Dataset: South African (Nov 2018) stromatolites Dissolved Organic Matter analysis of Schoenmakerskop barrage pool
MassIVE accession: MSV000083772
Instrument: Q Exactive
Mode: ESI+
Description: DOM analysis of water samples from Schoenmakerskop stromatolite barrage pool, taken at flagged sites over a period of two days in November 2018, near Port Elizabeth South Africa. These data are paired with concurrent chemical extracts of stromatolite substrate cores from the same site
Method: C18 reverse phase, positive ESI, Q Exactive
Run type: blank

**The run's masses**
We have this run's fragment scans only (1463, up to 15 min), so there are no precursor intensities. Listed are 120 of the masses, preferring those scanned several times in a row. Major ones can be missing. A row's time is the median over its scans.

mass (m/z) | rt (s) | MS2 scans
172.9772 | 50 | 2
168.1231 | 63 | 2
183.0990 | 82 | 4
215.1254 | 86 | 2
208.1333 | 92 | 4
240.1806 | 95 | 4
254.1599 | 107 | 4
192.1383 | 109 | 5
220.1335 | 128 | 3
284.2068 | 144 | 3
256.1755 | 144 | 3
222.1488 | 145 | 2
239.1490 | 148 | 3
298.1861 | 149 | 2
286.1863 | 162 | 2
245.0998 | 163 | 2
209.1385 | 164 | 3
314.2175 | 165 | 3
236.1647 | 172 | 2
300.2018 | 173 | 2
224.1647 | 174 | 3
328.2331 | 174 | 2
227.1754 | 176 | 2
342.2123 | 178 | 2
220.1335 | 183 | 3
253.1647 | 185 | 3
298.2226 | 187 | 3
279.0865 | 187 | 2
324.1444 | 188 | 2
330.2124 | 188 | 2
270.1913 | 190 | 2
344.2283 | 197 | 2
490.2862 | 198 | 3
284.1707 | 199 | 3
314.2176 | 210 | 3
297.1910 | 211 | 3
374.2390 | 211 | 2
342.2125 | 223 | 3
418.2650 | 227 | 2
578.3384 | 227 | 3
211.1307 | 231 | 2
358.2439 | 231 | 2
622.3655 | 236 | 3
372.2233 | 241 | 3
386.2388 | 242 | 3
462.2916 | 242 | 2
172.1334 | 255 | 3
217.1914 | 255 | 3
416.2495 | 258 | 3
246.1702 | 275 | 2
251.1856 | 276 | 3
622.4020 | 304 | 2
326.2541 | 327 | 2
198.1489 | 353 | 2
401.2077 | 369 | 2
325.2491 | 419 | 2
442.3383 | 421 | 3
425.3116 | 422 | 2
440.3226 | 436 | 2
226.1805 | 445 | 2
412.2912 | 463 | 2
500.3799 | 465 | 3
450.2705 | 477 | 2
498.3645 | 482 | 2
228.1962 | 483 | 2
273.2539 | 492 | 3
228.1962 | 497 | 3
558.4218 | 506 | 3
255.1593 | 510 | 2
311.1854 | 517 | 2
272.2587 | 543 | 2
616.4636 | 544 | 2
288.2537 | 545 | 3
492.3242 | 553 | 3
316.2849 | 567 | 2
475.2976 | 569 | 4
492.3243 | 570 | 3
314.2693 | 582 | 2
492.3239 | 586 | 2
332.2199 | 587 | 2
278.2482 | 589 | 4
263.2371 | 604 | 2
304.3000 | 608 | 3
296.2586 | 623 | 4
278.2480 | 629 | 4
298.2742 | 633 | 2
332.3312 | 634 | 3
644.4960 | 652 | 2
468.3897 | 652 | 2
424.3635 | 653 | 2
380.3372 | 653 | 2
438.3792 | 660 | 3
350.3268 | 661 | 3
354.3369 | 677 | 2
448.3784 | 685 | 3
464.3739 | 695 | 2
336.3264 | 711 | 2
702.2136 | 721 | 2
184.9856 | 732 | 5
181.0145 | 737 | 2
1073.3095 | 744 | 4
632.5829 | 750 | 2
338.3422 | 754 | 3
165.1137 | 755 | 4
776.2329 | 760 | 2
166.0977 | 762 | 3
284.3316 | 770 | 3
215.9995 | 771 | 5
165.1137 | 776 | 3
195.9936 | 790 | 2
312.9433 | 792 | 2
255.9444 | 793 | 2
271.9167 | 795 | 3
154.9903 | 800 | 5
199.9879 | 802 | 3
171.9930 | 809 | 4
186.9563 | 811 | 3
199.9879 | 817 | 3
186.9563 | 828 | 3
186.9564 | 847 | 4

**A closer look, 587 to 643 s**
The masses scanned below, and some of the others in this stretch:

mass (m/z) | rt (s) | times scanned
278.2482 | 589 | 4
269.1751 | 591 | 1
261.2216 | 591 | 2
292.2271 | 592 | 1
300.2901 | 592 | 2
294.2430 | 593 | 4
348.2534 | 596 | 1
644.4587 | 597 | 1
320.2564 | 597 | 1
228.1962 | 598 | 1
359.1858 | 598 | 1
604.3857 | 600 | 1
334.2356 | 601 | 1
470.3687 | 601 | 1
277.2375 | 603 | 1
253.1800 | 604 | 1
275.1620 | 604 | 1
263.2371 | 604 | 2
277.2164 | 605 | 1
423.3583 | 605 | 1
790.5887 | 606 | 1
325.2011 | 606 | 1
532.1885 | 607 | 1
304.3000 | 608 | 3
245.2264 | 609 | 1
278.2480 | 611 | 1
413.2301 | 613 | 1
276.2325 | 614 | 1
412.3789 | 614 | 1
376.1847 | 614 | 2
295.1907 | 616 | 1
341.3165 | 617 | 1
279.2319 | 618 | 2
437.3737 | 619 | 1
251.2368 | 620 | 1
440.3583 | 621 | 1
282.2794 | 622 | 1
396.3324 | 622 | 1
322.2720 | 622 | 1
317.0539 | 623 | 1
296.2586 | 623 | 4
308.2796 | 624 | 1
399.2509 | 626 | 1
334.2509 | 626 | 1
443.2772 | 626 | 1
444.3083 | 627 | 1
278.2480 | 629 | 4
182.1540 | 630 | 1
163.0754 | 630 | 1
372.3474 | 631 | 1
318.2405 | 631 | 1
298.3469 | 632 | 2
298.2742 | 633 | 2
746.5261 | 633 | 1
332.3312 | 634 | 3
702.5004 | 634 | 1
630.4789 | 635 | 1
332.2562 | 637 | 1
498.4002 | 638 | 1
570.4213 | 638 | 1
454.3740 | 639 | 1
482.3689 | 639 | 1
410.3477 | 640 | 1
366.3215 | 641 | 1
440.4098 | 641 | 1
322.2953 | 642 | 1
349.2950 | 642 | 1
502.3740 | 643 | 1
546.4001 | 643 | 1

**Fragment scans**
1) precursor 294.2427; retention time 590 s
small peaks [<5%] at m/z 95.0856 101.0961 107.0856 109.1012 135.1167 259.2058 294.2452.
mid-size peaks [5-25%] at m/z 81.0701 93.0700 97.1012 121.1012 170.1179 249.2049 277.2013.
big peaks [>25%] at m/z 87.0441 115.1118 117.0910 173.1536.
Ion formula C18H32NO2+; adduct and structure open.
Assigned peaks:
- 294.2452: precursor
- 173.1536: C10H21O2+
- 170.1179: C9H16NO2+
- 121.1012: C9H13+
- 117.0910: C6H13O2+
- 115.1118: C7H15O+
- 107.0856: C8H11+
- 101.0961: C6H13O+
- 97.1012: C7H13+
- 95.0856: C7H11+
- 93.0700: C7H9+
- 87.0441: C4H7O2+
- 81.0701: C6H9+

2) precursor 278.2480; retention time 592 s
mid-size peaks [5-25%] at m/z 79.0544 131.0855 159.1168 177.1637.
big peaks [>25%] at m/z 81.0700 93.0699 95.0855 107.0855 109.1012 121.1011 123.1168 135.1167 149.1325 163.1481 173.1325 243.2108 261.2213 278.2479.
Ion formula C18H32NO+; adduct and structure open.
Assigned peaks:
- 278.2479: precursor
- 261.2213: C18H29O+ loss of NH3
- 243.2108: C18H27+ loss of H2O + NH3
- 177.1637: C13H21+
- 163.1481: C12H19+
- 149.1325: C11H17+
- 135.1167: C10H15+
- 131.0855: C10H11+
- 123.1168: C9H15+
- 121.1011: C9H13+
- 109.1012: C8H13+
- 107.0855: C8H11+
- 95.0855: C7H11+
- 93.0699: C7H9+
- 81.0700: C6H9+
- 79.0544: C6H7+

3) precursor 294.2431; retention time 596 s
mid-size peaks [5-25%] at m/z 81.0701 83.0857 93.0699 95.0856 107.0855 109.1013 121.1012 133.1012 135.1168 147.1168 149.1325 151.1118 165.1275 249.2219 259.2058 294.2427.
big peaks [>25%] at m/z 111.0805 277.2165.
Ion formula C18H32NO2+; adduct and structure open.
Assigned peaks:
- 294.2427: precursor
- 277.2165: C18H29O2+ loss of NH3
- 259.2058: C18H27O+ loss of H2O + NH3
- 249.2219: C17H29O+ loss of CH3NO
- 165.1275: C11H17O+
- 151.1118: C10H15O+
- 149.1325: C11H17+
- 147.1168: C11H15+
- 135.1168: C10H15+
- 133.1012: C10H13+
- 121.1012: C9H13+
- 111.0805: C7H11O+
- 109.1013: C8H13+
- 107.0855: C8H11+
- 95.0856: C7H11+
- 93.0699: C7H9+
- 83.0857: C6H11+
- 81.0701: C6H9+

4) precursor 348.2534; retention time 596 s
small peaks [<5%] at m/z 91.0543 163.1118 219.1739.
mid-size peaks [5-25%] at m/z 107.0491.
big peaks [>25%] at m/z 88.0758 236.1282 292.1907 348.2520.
Ion formula C21H34NO3+; adduct and structure open.
Assigned peaks:
- 348.2520: precursor
- 292.1907: C17H26NO3+ loss of C4H8
- 236.1282: C13H18NO3+
- 107.0491: C7H7O+
- 91.0543: C7H7+
- 88.0758: C4H10NO+

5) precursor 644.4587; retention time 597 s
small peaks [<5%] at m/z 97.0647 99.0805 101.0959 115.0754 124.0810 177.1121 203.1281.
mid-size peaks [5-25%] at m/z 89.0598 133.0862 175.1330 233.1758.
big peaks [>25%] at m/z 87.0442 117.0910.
Likely formula C31H62O12 ([M+NH4]+, ion C31H66NO12+).
Assigned peaks:
- 175.1330: C9H19O3+
- 133.0862: C6H13O3+
- 117.0910: C6H13O2+
- 115.0754: C6H11O2+
- 89.0598: C4H9O2+
- 87.0442: C4H7O2+

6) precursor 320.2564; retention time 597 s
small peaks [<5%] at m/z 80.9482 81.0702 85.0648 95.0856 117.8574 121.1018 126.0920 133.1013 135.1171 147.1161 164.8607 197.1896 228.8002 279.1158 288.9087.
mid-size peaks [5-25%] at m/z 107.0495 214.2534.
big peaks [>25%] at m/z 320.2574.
Ion formula C18H35NNaO2+; adduct and structure open. This ion alone may not settle the call.
Assigned peaks:
- 320.2574: precursor
- 214.2534: C14H32N+
- 197.1896: C13H25O+
- 147.1161: C11H15+
- 135.1171: C10H15+
- 133.1013: C10H13+
- 126.0920: C7H12NO+
- 121.1018: C9H13+
- 107.0495: C7H7O+
- 95.0856: C7H11+
- 85.0648: C5H9O+
- 81.0702: C6H9+

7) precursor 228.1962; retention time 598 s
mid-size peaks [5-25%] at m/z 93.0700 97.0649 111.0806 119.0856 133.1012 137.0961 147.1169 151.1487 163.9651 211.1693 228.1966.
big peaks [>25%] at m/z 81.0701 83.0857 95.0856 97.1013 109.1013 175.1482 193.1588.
Ion formula C13H26NO2+; adduct and structure open. Likely class: Fatty Acyls.
Assigned peaks:
- 228.1966: precursor
- 211.1693: C13H23O2+ loss of NH3
- 193.1588: C13H21O+ loss of H2O + NH3
- 175.1482: C13H19+ loss of 2 H2O + NH3
- 151.1487: C11H19+ loss of C2H7NO2
- 147.1169: C11H15+
- 133.1012: C10H13+
- 119.0856: C9H11+
- 111.0806: C7H11O+
- 109.1013: C8H13+
- 97.1013: C7H13+
- 97.0649: C6H9O+
- 95.0856: C7H11+
- 93.0700: C7H9+
- 83.0857: C6H11+
- 81.0701: C6H9+

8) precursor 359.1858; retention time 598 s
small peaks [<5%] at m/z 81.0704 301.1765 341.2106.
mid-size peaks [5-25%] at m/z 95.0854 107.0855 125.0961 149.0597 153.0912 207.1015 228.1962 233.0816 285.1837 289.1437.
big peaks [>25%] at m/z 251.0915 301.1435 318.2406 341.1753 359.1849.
Likely formula C21H26O5 ([M+H]+, ion C21H27O5+).
Assigned peaks:
- 359.1849: precursor
- 341.1753: C21H25O4+ loss of H2O
- 301.1435: C18H21O4+ loss of C3H6O
- 289.1437: C17H21O4+ loss of C4H6O
- 251.0915: C13H15O5+
- 233.0816: C13H13O4+
- 207.1015: C12H15O3+
- 153.0912: C9H13O2+
- 149.0597: C9H9O2+
- 125.0961: C8H13O+
- 107.0855: C8H11+
- 95.0854: C7H11+
- 81.0704: C6H9+

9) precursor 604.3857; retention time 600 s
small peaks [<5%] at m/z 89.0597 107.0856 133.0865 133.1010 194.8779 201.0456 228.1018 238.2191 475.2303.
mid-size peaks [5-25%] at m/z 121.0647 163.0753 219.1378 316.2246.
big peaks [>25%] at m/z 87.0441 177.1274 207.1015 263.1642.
Likely Cc1cc(CCC(=O)OCCOCCOCCOC(=O)CCc2cc(C)c(O)c(C(C)(C)C)c2)cc(C(C)(C)C)c1O (C34H50O8, [M+NH4]+). Likely class: Benzene and substituted derivatives.
Possible structures for C34H50O8 [M+NH4]+ (probability):
- Cc1cc(CCC(=O)OCCOCCOCCOC(=O)CCc2cc(C)c(O)c(C(C)(C)C)c2)cc(C(C)(C)C)c1O, p=84%
- none of these, p=16%
Assigned peaks:
- 263.1642: C16H23O3+ (*CCOC(=O)CCc1cc(C)c(O)c(C(C)(C)C)c1)
- 219.1378: C14H19O2+ (*C(=O)CCc1cc(C)c(O)c(C(C)(C)C)c1)
- 207.1015: C12H15O3+
- 177.1274: C12H17O+ (*Cc1cc(C)c(O)c(C(C)(C)C)c1)
- 163.0753: C10H11O2+
- 121.0647: C8H9O+
- 87.0441: C4H7O2+

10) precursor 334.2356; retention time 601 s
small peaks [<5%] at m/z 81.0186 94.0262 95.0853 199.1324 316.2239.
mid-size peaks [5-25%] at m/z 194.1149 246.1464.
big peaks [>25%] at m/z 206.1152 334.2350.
Ion formula probably C18H33NNaO3+.
Assigned peaks:
- 334.2350: precursor
- 246.1464: C13H21NNaO2+ loss of C5H12O
- 206.1152: C10H17NNaO2+
- 194.1149: C9H17NNaO2+

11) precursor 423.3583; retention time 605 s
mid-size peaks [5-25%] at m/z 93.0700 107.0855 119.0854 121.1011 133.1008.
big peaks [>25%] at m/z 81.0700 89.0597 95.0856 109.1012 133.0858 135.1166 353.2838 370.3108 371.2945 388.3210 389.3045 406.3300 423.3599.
Ion formula probably C25H47N2O3+. This ion alone may not settle the call.
Assigned peaks:
- 423.3599: precursor
- 388.3210: C25H42NO2+ loss of H2O + NH3
- 370.3108: C25H40NO+ loss of 2 H2O + NH3
- 135.1166: C10H15+
- 133.1008: C10H13+
- 121.1011: C9H13+
- 119.0854: C9H11+
- 109.1012: C8H13+
- 107.0855: C8H11+
- 95.0856: C7H11+
- 93.0700: C7H9+
- 81.0700: C6H9+

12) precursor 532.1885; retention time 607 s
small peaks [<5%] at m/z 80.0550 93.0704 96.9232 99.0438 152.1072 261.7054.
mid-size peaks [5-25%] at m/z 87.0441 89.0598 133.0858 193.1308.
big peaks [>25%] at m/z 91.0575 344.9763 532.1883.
Fragments with one fitting formula: 152.1072 C9H14NO+, 133.0858 C6H13O3+, 99.0438 C5H7O2+, 93.0704 C7H9+, 89.0598 C4H9O2+, 87.0441 C4H7O2+.

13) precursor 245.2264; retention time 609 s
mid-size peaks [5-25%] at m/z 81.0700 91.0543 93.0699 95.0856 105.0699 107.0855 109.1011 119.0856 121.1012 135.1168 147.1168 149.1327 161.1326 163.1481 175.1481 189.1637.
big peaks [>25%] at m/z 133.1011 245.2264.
Ion formula C18H29+; adduct and structure open.
Assigned peaks:
- 245.2264: precursor
- 189.1637: C14H21+ loss of C4H8
- 175.1481: C13H19+ loss of C5H10
- 163.1481: C12H19+ loss of C6H10
- 161.1326: C12H17+ loss of C6H12
- 149.1327: C11H17+ loss of C7H12
- 147.1168: C11H15+ loss of C7H14
- 135.1168: C10H15+
- 133.1011: C10H13+
- 121.1012: C9H13+
- 119.0856: C9H11+
- 109.1011: C8H13+
- 107.0855: C8H11+
- 105.0699: C8H9+
- 95.0856: C7H11+
- 93.0699: C7H9+
- 91.0543: C7H7+
- 81.0700: C6H9+

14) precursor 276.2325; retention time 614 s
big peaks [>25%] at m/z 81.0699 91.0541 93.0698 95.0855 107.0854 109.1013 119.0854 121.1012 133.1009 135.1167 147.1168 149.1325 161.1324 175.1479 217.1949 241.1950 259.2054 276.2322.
Ion formula C18H30NO+; adduct and structure open.
Assigned peaks:
- 276.2322: precursor
- 259.2054: C18H27O+ loss of NH3
- 241.1950: C18H25+ loss of H2O + NH3
- 217.1949: C16H25+ loss of C2H5NO
- 175.1479: C13H19+
- 161.1324: C12H17+
- 149.1325: C11H17+
- 147.1168: C11H15+
- 135.1167: C10H15+
- 133.1009: C10H13+
- 121.1012: C9H13+
- 119.0854: C9H11+
- 109.1013: C8H13+
- 107.0854: C8H11+
- 95.0855: C7H11+
- 93.0698: C7H9+
- 91.0541: C7H7+
- 81.0699: C6H9+

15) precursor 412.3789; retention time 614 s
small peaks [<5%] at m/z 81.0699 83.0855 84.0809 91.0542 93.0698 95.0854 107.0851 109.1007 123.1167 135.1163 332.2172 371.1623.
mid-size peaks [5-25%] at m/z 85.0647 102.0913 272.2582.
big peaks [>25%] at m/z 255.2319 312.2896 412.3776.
Likely formula C25H49NO3 ([M+H]+, ion C25H50NO3+). Likely class: Fatty Acyls.
Possible structures for C25H49NO3 [M+H]+ (probability):
- CCCCCCCCCCCCCC(=O)OCCN1C(C)(C)CC(O)CC1(C)C (in silico), p=18%
- none of these, p=82%
Assigned peaks:
- 412.3776: precursor
- 312.2896: C19H38NO2+
- 272.2582: C16H34NO2+
- 255.2319: C16H31O2+
- 123.1167: C9H15+
- 109.1007: C8H13+
- 107.0851: C8H11+
- 102.0913: C5H12NO+
- 95.0854: C7H11+
- 93.0698: C7H9+
- 85.0647: C5H9O+
- 83.0855: C6H11+
- 81.0699: C6H9+

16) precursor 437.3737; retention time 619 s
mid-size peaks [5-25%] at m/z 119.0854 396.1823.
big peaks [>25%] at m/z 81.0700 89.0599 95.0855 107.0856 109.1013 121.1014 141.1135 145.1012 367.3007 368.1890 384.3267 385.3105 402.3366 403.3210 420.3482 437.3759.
Losses from the precursor: H2O + NH3 to 402.3366. Fragments with one fitting formula: 145.1012 C11H13+, 141.1135 C6H13N4+, 121.1014 C9H13+, 119.0854 C9H11+, 109.1013 C8H13+, 107.0856 C8H11+, 95.0855 C7H11+, 89.0599 C4H9O2+, 81.0700 C6H9+.

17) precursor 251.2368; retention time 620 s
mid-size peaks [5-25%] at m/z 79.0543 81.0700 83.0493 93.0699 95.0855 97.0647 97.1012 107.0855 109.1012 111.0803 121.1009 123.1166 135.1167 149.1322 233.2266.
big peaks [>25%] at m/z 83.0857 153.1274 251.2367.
Ion formula C17H31O+; adduct and structure open.
Assigned peaks:
- 251.2367: precursor
- 233.2266: C17H29+ loss of H2O
- 153.1274: C10H17O+ loss of C7H14
- 149.1322: C11H17+
- 135.1167: C10H15+
- 123.1166: C9H15+
- 121.1009: C9H13+
- 111.0803: C7H11O+
- 109.1012: C8H13+
- 107.0855: C8H11+
- 97.1012: C7H13+
- 97.0647: C6H9O+
- 95.0855: C7H11+
- 93.0699: C7H9+
- 83.0857: C6H11+
- 83.0493: C5H7O+
- 81.0700: C6H9+
- 79.0543: C6H7+

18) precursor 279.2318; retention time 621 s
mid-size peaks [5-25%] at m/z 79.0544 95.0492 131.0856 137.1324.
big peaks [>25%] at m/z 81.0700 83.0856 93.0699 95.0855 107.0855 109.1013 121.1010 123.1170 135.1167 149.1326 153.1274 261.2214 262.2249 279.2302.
C18H30O2, [M+H]+: FA 18:3 or an isomer (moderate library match). Belongs to fatty acid.
Assigned peaks:
- 279.2302: precursor
- 261.2214: C18H29O+ loss of H2O
- 149.1326: C11H17+
- 137.1324: C10H17+
- 135.1167: C10H15+
- 131.0856: C10H11+
- 123.1170: C9H15+
- 121.1010: C9H13+
- 109.1013: C8H13+
- 107.0855: C8H11+
- 95.0855: C7H11+
- 93.0699: C7H9+
- 83.0856: C6H11+
- 81.0700: C6H9+
- 79.0544: C6H7+

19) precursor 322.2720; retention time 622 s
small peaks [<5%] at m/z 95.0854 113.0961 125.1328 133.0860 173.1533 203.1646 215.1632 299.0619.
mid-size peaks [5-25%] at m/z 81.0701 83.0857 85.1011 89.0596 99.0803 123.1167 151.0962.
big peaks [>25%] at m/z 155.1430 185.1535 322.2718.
Ion formula probably C18H37NNaO2+. This ion alone may not settle the call.
Assigned peaks:
- 322.2718: precursor
- 185.1535: C11H21O2+
- 173.1533: C10H21O2+
- 155.1430: C10H19O+
- 125.1328: C9H17+
- 123.1167: C9H15+
- 113.0961: C7H13O+
- 99.0803: C6H11O+
- 95.0854: C7H11+
- 85.1011: C6H13+
- 83.0857: C6H11+
- 81.0701: C6H9+

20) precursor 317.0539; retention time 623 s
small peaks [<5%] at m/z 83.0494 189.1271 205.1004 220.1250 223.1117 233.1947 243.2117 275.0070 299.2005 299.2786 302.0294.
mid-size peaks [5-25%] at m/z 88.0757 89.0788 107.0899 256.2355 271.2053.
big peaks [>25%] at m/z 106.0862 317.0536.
Tentative formulas, best first: C12H14ClN2O6+, score 0.15. Fragments with one fitting formula: 106.0862 C4H12NO2+, 88.0757 C4H10NO+, 83.0494 C5H7O+.

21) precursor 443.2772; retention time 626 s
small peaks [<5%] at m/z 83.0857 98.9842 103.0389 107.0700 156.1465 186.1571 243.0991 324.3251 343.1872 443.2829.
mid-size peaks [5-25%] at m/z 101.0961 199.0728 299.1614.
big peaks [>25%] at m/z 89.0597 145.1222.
Likely formula C20H43O8P ([M+H]+, ion C20H44O8P+). Likely class: Organic phosphoric acids and derivatives.
Possible structures for C20H43O8P [M+H]+ (probability):
- CCCCOCCOCCOP(=O)(OCCOCCCC)OCCOCCCC (in silico), p=9%
- CCCCOCCOCCOP(=O)(OCCCC)OCCOCCOCCCC (in silico), p=8%
- none of these, p=83%
Assigned peaks:
- 299.1614: C12H28O6P+
- 199.0728: C6H16O5P+
- 145.1222: C8H17O2+
- 101.0961: C6H13O+
- 89.0597: C4H9O2+
- 83.0857: C6H11+

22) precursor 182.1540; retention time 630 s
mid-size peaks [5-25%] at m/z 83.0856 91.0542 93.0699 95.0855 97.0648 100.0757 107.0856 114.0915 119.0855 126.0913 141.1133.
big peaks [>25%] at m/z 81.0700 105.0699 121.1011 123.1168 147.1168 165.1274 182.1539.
Ion formula C11H20NO+; adduct and structure open.
Assigned peaks:
- 182.1539: precursor
- 165.1274: C11H17O+ loss of NH3
- 147.1168: C11H15+ loss of H2O + NH3
- 126.0913: C7H12NO+ loss of C4H8
- 123.1168: C9H15+ loss of C2H5NO
- 121.1011: C9H13+ loss of C2H7NO
- 119.0855: C9H11+
- 114.0915: C6H12NO+ loss of C5H8
- 107.0856: C8H11+ loss of C3H9NO
- 105.0699: C8H9+
- 100.0757: C5H10NO+ loss of C6H10
- 97.0648: C6H9O+ loss of C5H11N
- 95.0855: C7H11+ loss of C4H9NO
- 93.0699: C7H9+ loss of C4H11NO
- 91.0542: C7H7+
- 83.0856: C6H11+ loss of C5H9NO
- 81.0700: C6H9+

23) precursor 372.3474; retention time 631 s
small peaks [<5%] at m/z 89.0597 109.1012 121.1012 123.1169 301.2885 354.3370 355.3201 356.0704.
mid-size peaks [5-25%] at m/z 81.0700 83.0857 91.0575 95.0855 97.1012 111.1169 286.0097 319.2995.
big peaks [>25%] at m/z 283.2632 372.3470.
Ion formula C22H46NO3+; adduct and structure open.
Assigned peaks:
- 372.3470: precursor
- 355.3201: C22H43O3+ loss of NH3
- 354.3370: C22H44NO2+ loss of H2O
- 319.2995: C22H39O+ loss of 2 H2O + NH3
- 283.2632: C18H35O2+ loss of C4H11NO
- 111.1169: C8H15+
- 109.1012: C8H13+
- 97.1012: C7H13+
- 95.0855: C7H11+
- 83.0857: C6H11+
- 81.0700: C6H9+

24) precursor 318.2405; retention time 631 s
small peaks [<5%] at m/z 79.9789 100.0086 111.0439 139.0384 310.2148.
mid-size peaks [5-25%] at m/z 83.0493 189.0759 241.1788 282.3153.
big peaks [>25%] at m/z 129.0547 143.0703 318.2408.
Tentatively the lipid FA 18:2;O amide (C18H33NO2, [M+Na]+). This ion alone may not settle the call.
Assigned peaks:
- 318.2408: precursor
- 111.0439: C6H7O2+
- 83.0493: C5H7O+

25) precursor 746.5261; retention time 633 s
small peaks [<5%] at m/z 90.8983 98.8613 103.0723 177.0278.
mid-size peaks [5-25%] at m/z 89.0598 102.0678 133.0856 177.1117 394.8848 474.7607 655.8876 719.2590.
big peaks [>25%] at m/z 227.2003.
[M+NH4]+ of C36H72O14; a weak lead is CCCCCCCCCCCC(=O)OCCOCCOCCOCCOCCOCCOCCOCCOCCOCCOCCOCCO or something close to it. Likely class: Fatty Acyls.
Assigned peaks:
- 227.2003: C14H27O2+
- 177.1117: C8H17O4+
- 133.0856: C6H13O3+
- 89.0598: C4H9O2+

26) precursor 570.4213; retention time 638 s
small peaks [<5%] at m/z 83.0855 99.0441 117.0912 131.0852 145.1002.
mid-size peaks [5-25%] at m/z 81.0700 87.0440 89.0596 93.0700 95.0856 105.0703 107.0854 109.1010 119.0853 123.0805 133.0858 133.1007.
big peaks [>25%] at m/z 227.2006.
Likely formula C28H56O10 ([M+NH4]+, ion C28H60NO10+).
Possible structures for C28H56O10 [M+NH4]+ (probability):
- CCCCCCCCCCCC(=O)OCCOCCOCCOCCOCCOCCOCCOCCO, p=49%
- none of these, p=51%
Assigned peaks:
- 227.2006: C14H27O2+
- 145.1002: C11H13+
- 133.1007: C10H13+
- 133.0858: C6H13O3+
- 131.0852: C10H11+
- 123.0805: C8H11O+
- 119.0853: C9H11+
- 117.0912: C6H13O2+
- 109.1010: C8H13+
- 107.0854: C8H11+
- 105.0703: C8H9+
- 99.0441: C5H7O2+
- 95.0856: C7H11+
- 93.0700: C7H9+
- 89.0596: C4H9O2+
- 87.0440: C4H7O2+
- 83.0855: C6H11+
- 81.0700: C6H9+

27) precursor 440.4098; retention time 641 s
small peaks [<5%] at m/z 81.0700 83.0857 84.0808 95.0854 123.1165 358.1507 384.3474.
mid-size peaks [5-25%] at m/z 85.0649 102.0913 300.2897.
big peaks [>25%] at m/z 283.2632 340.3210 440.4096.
Likely formula C27H53NO3 ([M+H]+, ion C27H54NO3+).
Possible structures for C27H53NO3 [M+H]+ (probability):
- CCCCCCCCCCCCCCCC(=O)OCCN1C(C)(C)CC(O)CC1(C)C (in silico), p=20%
- none of these, p=80%
Assigned peaks:
- 440.4096: precursor
- 340.3210: C21H42NO2+
- 300.2897: C18H38NO2+
- 283.2632: C18H35O2+
- 123.1165: C9H15+
- 102.0913: C5H12NO+
- 85.0649: C5H9O+
- 84.0808: C5H10N+
- 81.0700: C6H9+

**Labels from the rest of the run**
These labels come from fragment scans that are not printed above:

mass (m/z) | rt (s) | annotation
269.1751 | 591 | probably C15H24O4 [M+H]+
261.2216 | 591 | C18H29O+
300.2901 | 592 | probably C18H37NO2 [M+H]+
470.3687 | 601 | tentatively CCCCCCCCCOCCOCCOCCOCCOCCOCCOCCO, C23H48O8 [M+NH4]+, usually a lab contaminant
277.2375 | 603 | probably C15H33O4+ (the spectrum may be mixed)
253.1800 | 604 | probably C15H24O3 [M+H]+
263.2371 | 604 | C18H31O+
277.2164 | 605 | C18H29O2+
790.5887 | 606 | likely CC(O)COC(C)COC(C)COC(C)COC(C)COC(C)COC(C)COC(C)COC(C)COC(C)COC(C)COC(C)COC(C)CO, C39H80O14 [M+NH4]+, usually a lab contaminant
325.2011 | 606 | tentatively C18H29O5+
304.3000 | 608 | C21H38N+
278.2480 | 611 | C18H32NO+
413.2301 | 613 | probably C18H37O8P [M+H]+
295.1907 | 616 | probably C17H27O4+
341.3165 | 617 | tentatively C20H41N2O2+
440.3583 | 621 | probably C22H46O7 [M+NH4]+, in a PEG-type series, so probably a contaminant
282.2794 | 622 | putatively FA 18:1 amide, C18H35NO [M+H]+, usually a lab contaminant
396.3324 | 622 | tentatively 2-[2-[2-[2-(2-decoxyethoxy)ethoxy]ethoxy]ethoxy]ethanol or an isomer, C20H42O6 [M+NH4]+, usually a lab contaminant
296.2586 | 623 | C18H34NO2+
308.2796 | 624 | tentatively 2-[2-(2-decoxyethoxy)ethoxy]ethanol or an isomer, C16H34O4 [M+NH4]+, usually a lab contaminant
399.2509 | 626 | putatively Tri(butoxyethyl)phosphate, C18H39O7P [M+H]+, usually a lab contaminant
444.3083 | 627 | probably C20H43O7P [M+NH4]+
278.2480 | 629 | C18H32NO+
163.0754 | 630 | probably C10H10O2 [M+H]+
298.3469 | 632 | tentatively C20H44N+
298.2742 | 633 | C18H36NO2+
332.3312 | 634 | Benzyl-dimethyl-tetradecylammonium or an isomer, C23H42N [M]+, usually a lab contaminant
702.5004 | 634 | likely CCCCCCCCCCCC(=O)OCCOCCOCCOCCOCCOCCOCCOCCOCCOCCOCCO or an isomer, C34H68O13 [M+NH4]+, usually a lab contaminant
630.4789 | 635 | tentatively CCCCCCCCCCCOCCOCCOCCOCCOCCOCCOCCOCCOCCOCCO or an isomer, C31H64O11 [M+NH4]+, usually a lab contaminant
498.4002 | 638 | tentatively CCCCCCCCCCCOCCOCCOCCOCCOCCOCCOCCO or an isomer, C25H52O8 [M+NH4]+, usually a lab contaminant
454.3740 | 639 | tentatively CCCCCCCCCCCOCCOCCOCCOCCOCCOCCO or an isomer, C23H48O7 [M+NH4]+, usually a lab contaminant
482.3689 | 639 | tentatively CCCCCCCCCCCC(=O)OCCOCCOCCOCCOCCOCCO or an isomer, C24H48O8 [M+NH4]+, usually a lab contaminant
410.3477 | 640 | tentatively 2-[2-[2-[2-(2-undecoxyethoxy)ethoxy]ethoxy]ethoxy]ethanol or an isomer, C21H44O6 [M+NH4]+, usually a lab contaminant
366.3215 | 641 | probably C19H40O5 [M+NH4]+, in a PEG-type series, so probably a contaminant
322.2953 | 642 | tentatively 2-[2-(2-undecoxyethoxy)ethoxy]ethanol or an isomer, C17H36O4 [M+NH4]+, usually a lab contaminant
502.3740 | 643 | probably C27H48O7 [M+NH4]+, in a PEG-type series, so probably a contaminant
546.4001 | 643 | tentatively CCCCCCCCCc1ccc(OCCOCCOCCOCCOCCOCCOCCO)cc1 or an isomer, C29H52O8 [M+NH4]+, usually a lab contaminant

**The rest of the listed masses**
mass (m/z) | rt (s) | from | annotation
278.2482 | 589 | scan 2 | C18H32NO+
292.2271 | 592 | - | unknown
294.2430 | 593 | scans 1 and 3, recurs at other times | C18H32NO2+ (perhaps background, or a peak's tail)
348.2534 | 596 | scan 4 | C21H34NO3+
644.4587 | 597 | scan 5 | probably C31H62O12 [M+NH4]+
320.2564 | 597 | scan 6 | probably C18H35NNaO2+
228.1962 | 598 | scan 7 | C13H26NO2+
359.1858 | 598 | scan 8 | probably C21H26O5 [M+H]+
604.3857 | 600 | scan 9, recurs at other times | likely Cc1cc(CCC(=O)OCCOCCOCCOC(=O)CCc2cc(C)c(O)c(C(C)(C)C)c2)cc(C(C)(C)C)c1O, C34H50O8 [M+NH4]+, usually a lab contaminant (perhaps background, or a peak's tail)
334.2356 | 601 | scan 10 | tentatively C18H33NNaO3+
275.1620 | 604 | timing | probably [M+Na]+ of the molecule that gives 253.1800 (C15H24O3)
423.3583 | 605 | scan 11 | tentatively C25H47N2O3+
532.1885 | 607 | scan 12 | unknown
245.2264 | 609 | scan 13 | C18H29+
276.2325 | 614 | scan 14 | C18H30NO+
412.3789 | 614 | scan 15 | probably C25H49NO3 [M+H]+
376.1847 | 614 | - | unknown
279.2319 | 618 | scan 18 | tentatively FA 18:3 or an isomer, C18H30O2 [M+H]+
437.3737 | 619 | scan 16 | unknown
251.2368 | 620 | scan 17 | C17H31O+
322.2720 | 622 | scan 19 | tentatively C18H37NNaO2+
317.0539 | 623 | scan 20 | unknown
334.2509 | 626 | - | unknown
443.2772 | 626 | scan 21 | probably C20H43O8P [M+H]+
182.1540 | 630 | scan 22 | C11H20NO+
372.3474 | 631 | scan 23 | C22H46NO3+
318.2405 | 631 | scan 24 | tentatively FA 18:2;O amide, C18H33NO2 [M+Na]+
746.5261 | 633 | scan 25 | tentatively CCCCCCCCCCCC(=O)OCCOCCOCCOCCOCCOCCOCCOCCOCCOCCOCCOCCO or an isomer, C36H72O14 [M+NH4]+, usually a lab contaminant
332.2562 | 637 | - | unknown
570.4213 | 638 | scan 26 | probably C28H56O10 [M+NH4]+
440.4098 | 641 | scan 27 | probably C27H53NO3 [M+H]+
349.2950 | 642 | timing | probably [M+H]+ of the molecule that gives 366.3215 (C19H40O5), in a PEG-type series, so probably a contaminant

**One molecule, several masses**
- At 604 s, 2 masses probably come from one molecule, C15H24O3: 253.1800 [M+H]+ and 275.1620 [M+Na]+.
- At 641 s, 2 masses probably come from one molecule, C19H40O5, in a PEG-type series, so probably a contaminant: 366.3215 [M+NH4]+ and 349.2950 [M+H]+.